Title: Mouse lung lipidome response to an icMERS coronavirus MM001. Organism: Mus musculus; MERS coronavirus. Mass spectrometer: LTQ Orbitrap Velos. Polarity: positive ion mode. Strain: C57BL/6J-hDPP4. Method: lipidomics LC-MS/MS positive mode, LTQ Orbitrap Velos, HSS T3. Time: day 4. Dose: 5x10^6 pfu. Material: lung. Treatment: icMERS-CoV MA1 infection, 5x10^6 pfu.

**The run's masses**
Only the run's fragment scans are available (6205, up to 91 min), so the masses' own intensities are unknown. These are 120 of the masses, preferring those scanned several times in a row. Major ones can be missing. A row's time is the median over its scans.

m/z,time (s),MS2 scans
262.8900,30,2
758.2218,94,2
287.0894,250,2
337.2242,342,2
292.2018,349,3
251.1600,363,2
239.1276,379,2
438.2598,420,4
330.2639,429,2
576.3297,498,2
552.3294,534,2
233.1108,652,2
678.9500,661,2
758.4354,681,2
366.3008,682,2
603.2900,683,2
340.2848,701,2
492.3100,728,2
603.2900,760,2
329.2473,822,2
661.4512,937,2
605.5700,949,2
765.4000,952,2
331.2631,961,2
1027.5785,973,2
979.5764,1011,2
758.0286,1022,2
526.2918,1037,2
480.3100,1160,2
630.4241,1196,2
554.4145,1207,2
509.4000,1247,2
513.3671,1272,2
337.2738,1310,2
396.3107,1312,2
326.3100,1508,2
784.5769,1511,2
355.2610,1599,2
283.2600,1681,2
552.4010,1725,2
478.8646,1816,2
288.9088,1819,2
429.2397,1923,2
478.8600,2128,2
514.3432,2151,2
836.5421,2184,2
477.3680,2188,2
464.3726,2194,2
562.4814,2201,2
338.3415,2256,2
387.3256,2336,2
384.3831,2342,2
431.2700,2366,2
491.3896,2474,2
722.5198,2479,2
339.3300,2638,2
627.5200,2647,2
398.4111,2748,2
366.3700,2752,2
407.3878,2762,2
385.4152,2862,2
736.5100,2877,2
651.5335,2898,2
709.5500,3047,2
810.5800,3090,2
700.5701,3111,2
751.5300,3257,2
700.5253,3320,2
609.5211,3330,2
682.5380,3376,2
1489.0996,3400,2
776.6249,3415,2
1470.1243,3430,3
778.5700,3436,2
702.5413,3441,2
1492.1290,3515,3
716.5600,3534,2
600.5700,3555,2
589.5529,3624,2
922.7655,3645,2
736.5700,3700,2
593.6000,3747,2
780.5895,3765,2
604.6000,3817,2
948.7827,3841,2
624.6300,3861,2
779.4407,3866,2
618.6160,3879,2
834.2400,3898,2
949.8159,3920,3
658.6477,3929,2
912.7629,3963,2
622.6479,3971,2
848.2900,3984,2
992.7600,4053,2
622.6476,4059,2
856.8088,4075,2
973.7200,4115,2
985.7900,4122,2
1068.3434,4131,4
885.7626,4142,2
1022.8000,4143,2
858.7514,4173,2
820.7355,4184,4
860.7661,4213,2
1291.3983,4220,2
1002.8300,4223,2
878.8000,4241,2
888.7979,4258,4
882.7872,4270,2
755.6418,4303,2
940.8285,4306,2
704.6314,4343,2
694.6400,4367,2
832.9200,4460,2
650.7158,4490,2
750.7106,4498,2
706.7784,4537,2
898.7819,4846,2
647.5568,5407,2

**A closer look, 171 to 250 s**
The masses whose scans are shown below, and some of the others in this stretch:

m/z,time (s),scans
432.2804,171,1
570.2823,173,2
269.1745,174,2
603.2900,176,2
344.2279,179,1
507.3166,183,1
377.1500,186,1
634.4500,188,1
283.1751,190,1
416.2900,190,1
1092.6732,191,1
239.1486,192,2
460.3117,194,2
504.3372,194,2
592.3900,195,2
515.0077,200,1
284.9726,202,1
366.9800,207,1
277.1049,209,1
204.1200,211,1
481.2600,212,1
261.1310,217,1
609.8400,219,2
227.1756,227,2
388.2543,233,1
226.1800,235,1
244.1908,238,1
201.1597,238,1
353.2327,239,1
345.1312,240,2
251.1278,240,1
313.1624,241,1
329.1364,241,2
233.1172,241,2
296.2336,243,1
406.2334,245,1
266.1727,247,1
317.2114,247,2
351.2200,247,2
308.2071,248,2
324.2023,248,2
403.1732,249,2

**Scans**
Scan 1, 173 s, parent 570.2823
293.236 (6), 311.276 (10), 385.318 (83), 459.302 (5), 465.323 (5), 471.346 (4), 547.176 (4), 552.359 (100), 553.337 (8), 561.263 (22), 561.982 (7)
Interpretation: The ion is C28H45NO9P+. A better scan would help confirm this. Much of the strong signal is not assigned to this ion.

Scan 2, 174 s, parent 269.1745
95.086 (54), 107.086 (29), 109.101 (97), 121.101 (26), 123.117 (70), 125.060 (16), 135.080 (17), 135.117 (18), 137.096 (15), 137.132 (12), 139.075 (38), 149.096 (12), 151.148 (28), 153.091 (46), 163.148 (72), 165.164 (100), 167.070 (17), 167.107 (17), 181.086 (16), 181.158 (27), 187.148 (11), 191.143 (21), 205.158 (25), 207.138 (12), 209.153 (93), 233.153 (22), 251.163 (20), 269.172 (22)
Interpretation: The ion is C15H25O4+. (p = 0.99).
Annotated peaks: 269.172 = C15H25O4+ (precursor); 251.163 = C15H23O3+ (loss of H2O); 233.153 = C15H21O2+ (loss of 2 H2O); 209.153 = C13H21O2+ (loss of C2H4O2); 207.138 = C13H19O2+ (loss of C2H6O2); 205.158 = C14H21O+ (loss of CH2O2 + H2O); 191.143 = C13H19O+ (loss of C2H6O3); 187.148 = C14H19+; 181.158 = C12H21O+ (loss of C3H4O3); 181.086 = C10H13O3+ (loss of C5H12O); 167.107 = C10H15O2+; 167.070 = C9H11O3+; 165.164 = C12H21+; 163.148 = C12H19+; 153.091 = C9H13O2+; 151.148 = C11H19+; 149.096 = C10H13O+; 139.075 = C8H11O2+; 137.132 = C10H17+; 137.096 = C9H13O+; 135.117 = C10H15+; 135.080 = C9H11O+; 125.060 = C7H9O2+; 123.117 = C9H15+; 121.101 = C9H13+; 109.101 = C8H13+; 107.086 = C8H11+; 95.086 = C7H11+

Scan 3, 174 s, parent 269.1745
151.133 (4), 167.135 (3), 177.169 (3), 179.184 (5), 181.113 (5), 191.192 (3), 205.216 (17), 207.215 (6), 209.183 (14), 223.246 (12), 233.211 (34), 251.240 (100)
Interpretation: The ion is C15H25O4+. A better scan would help confirm this. Much of the strong signal is not assigned to this ion.

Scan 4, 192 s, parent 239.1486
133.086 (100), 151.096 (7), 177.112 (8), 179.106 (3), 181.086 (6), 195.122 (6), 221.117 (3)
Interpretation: Likely pentaethylene glycol, OCCOCCOCCOCCOCCO (C10H22O6, [M+H]+). (p = 0.87). Class: Organooxygen compounds.
Annotated peaks: 195.122 = C8H19O5+ (loss of C2H4O); 177.112 = C8H17O4+ (piece *CCOCCOCCOCCO); 151.096 = C6H15O4+ (piece *OCCOCCOCCO); 133.086 = C6H13O3+ (piece *CCOCCOCCO)
Ranked candidates for C10H22O6 [M+H]+: pentaethylene glycol, OCCOCCOCCOCCOCCO (0.87); not listed (0.13)

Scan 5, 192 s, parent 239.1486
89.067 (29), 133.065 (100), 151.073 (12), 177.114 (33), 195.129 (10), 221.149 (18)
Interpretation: The ion is C10H23O6+. A better scan would help confirm this. Much of the strong signal is not assigned to this ion.

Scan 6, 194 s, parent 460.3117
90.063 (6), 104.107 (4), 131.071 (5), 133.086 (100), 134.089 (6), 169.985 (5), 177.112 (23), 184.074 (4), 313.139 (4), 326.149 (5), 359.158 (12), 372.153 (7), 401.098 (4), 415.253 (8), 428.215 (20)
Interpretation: Ion formula probably C20H46NO10+. (p = 0.58).
Annotated peaks: 415.253 = C18H39O10+ (loss of C2H7N); 177.112 = C8H17O4+; 133.086 = C6H13O3+; 131.071 = C6H11O3+
Ranked candidates for C20H42O10 [M+NH4]+: OCCOCCOCCOCCOCCCCOCCOCCOCCOCCO (0.33); PEG-10EO, CCOCCOCCOCCOCCOCCOCCOCCOCCOCCO (0.19); not listed (0.48)

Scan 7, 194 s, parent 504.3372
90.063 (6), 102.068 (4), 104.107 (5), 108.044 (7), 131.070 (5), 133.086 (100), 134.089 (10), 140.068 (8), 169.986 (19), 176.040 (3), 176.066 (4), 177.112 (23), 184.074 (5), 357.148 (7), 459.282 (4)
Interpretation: Ion formula probably C22H50NO11+. (p = 0.56).
Annotated peaks: 177.112 = C8H17O4+; 133.086 = C6H13O3+; 131.070 = C6H11O3+
Ranked candidates for C22H46O11 [M+NH4]+: OCCOCCOCCOCCOCCCCOCCOCCOCCOCCOCCO (0.32); not listed (0.68)

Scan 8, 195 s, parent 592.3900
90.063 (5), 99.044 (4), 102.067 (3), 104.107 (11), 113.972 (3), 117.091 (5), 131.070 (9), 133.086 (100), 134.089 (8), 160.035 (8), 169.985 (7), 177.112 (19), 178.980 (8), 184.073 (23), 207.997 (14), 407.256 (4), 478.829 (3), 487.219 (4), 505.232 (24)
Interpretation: Ion formula probably C26H58NO13+. (p = 0.50).
Annotated peaks: 177.112 = C8H17O4+; 133.086 = C6H13O3+; 131.070 = C6H11O3+; 117.091 = C6H13O2+
Ranked candidates for C26H54O13 [M+NH4]+: OCCOCCOCCOCCOCCOCCCCOCCOCCOCCOCCOCCOCCO (0.29); not listed (0.71)

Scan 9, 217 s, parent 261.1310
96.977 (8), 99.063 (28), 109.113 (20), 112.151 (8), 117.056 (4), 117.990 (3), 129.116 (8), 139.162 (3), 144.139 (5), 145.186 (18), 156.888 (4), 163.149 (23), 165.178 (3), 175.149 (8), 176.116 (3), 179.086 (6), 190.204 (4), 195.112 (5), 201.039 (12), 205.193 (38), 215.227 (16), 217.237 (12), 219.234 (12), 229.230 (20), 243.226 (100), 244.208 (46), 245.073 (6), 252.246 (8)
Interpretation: Ion formula probably C10H22NaO6+. This ion alone may not settle the call. Much of the strong signal is not assigned to this ion.

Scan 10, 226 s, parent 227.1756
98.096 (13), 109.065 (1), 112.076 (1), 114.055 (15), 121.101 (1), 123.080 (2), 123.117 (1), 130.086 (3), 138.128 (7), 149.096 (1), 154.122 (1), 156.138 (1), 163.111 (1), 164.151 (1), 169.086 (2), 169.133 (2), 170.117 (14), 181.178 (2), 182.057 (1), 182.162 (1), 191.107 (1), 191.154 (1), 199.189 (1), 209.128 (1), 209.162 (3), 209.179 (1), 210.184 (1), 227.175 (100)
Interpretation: Likely formula C12H22N2O2 ([M+H]+, ion C12H23N2O2+). (p = 0.79).
Annotated peaks: 227.175 = C12H23N2O2+ (precursor); 191.154 = C12H19N2+ (loss of 2 H2O); 170.117 = C9H16NO2+ (loss of C3H7N); 169.133 = C9H17N2O+ (loss of C3H6O); 163.111 = C11H15O+; 156.138 = C9H18NO+ (loss of C3H5NO); 154.122 = C9H16NO+ (loss of C3H7NO); 138.128 = C9H16N+ (loss of C3H7NO2); 130.086 = C6H12NO2+ (loss of C6H11N); 123.117 = C9H15+; 123.080 = C8H11O+; 121.101 = C9H13+; 114.055 = C5H8NO2+; 112.076 = C6H10NO+; 98.096 = C6H12N+

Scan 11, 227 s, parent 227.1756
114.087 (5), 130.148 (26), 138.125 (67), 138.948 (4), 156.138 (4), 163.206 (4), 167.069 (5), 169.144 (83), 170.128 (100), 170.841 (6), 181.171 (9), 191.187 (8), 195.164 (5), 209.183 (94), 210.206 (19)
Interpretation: Ion formula probably C12H23N2O2+. A better scan would help confirm this. Much of the strong signal is not assigned to this ion.

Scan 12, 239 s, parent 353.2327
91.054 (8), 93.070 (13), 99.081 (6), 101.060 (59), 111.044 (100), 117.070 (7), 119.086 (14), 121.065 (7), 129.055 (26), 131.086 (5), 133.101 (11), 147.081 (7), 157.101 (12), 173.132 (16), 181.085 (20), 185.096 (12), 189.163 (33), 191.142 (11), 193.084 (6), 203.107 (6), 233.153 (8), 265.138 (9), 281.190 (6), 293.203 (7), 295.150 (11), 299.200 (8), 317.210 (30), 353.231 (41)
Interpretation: Ion formula probably C20H33O5+. (p = 0.80).
Annotated peaks: 353.231 = C20H33O5+ (precursor); 317.210 = C20H29O3+ (loss of 2 H2O); 299.200 = C20H27O2+ (loss of 3 H2O); 281.190 = C20H25O+; 233.153 = C15H21O2+; 193.084 = C11H13O3+; 191.142 = C13H19O+; 189.163 = C14H21+; 185.096 = C13H13O+; 181.085 = C10H13O3+; 173.132 = C13H17+; 157.101 = C12H13+; 147.081 = C10H11O+; 133.101 = C10H13+; 131.086 = C10H11+; 129.055 = C6H9O3+; 121.065 = C8H9O+; 119.086 = C9H11+; 117.070 = C9H9+; 111.044 = C6H7O2+; 101.060 = C5H9O2+; 99.081 = C6H11O+; 93.070 = C7H9+; 91.054 = C7H7+

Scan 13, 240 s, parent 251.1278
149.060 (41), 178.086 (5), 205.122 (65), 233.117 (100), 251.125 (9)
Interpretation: Likely formula C14H18O4 ([M+H]+, ion C14H19O4+). (p = 0.99). Class: Organooxygen compounds.
Annotated peaks: 251.125 = C14H19O4+ (precursor); 233.117 = C14H17O3+ (loss of H2O); 205.122 = C13H17O2+ (loss of CH2O2); 149.060 = C9H9O2+
Ranked candidates for C14H18O4 [M+H]+: 5-(4-ethoxyphenyl)-3-methyl-5-oxopentanoic acid, CCOc1ccc(C(=O)CC(C)CC(=O)O)cc1 (0.22); 6-(4-ethoxyphenyl)-6-oxohexanoic acid, CCOc1ccc(C(=O)CCCCC(=O)O)cc1 (0.17); not listed (0.61)

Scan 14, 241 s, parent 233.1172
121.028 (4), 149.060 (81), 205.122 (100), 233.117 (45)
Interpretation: Elutes with scan 13, and together they fit one molecule, C14H18O4, as [M+H]+ there and [M+H-H2O]+ here. That would make the ion C14H17O3+.
Annotated peaks: 233.117 = C14H17O3+ (precursor); 205.122 = C13H17O2+ (loss of CO); 149.060 = C9H9O2+ (loss of C5H8O)

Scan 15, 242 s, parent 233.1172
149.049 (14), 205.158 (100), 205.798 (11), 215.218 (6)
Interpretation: Appears at about the same time as scan 13, and the two masses fit one molecule, C14H18O4, as [M+H]+ there and [M+H-H2O]+ here. That would make the ion C14H17O3+.

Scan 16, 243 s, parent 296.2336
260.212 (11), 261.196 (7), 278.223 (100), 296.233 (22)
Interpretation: Ion formula probably C16H30N3O2+. (p = 0.68).
Annotated peaks: 296.233 = C16H30N3O2+ (precursor); 278.223 = C16H28N3O+ (loss of H2O); 261.196 = C16H25N2O+ (loss of H2O + NH3); 260.212 = C16H26N3+ (loss of 2 H2O)

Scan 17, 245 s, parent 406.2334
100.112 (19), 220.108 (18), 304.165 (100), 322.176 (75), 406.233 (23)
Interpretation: Candidate ion formulas, none certain: C21H32N3O5+, score 0.53. The first would be C21H31N3O5 as [M+H]+. Under C21H32N3O5+: peaks explained: 322.176 C16H24N3O4+, 304.165 C16H22N3O3+, 220.108 C11H14N3O2+, 100.112 C6H14N+.

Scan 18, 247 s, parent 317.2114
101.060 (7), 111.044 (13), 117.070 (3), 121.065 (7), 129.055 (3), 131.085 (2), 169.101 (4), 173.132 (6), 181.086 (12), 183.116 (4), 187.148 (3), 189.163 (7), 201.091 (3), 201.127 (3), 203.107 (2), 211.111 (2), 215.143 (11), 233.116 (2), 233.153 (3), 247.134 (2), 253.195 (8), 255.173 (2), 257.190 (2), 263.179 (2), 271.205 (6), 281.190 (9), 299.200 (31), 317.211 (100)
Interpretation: The ion is C20H29O3+. (p = 1.00).
Annotated peaks: 317.211 = C20H29O3+ (precursor); 299.200 = C20H27O2+ (loss of H2O); 281.190 = C20H25O+ (loss of 2 H2O); 271.205 = C19H27O+ (loss of CH2O2); 263.179 = C20H23+ (loss of 3 H2O); 257.190 = C18H25O+ (loss of C2H4O2); 255.173 = C18H23O+ (loss of C2H6O2); 253.195 = C19H25+ (loss of CH2O2 + H2O); 247.134 = C15H19O3+ (loss of C5H10); 233.153 = C15H21O2+ (loss of C5H8O); 233.116 = C14H17O3+ (loss of C6H12); 215.143 = C15H19O+; 203.107 = C13H15O2+; 201.127 = C14H17O+; 201.091 = C13H13O2+; 189.163 = C14H21+; 187.148 = C14H19+; 183.116 = C14H15+; 181.086 = C10H13O3+; 173.132 = C13H17+; 169.101 = C13H13+; 131.085 = C10H11+; 129.055 = C6H9O3+; 121.065 = C8H9O+; 117.070 = C9H9+; 111.044 = C6H7O2+; 101.060 = C5H9O2+

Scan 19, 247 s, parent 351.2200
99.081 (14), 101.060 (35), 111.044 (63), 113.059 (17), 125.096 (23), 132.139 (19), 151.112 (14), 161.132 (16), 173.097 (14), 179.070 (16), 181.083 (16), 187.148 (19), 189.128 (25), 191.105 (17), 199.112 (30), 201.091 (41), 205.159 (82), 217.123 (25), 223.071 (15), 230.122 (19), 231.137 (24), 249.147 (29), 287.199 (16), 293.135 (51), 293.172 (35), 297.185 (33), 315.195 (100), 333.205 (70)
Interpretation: Small ions: 151.112 C10H15O+, 132.139 C7H18NO+.

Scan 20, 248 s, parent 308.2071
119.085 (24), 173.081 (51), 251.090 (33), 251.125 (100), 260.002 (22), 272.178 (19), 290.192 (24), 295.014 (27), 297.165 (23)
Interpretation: Ion formula probably C14H30NO6+. This ion alone may not settle the call.

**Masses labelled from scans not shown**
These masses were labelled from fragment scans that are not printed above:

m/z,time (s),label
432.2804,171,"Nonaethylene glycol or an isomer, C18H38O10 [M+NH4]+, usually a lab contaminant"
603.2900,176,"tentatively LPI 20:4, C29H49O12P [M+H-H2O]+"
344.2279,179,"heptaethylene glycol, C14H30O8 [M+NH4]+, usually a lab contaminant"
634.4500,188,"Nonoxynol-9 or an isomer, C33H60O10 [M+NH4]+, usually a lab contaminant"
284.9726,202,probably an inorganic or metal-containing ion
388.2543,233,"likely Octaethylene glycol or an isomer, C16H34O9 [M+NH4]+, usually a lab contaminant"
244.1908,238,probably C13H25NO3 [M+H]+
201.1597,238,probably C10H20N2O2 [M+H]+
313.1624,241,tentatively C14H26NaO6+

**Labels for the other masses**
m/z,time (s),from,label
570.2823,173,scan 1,probably C28H45NO9P+ (the spectrum may be mixed)
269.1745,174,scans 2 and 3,C15H25O4+
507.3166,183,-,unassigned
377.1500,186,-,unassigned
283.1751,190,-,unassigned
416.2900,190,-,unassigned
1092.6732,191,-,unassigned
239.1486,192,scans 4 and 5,"likely pentaethylene glycol, C10H22O6 [M+H]+, usually a lab contaminant"
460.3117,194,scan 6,tentatively C20H46NO10+
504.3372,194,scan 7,tentatively C22H50NO11+
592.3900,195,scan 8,tentatively C26H58NO13+
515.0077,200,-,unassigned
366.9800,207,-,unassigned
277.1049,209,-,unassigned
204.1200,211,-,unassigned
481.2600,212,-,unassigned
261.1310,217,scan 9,tentatively C10H22NaO6+ (the spectrum may be mixed)
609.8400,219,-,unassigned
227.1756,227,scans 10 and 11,probably C12H22N2O2 [M+H]+
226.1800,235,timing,probably [M+H-H2O]+ of the molecule that gives 244.1908 (C13H25NO3)
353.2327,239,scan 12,tentatively C20H33O5+
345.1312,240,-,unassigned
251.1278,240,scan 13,probably C14H18O4 [M+H]+
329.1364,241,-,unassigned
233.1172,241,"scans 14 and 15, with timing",probably [M+H-H2O]+ of the molecule that gives 251.1278 (C14H18O4)
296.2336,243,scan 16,tentatively C16H30N3O2+
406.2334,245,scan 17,unassigned
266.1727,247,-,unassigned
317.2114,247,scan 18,C20H29O3+
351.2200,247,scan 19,unassigned
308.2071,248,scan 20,tentatively C14H30NO6+
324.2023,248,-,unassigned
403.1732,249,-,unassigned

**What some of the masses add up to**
- At 238 s, 2 masses probably come from one molecule, C13H25NO3: 244.1908 [M+H]+ and 226.1800 [M+H-H2O]+.
- At 240 s, 2 masses probably come from one molecule, C14H18O4: 251.1278 [M+H]+ and 233.1172 [M+H-H2O]+.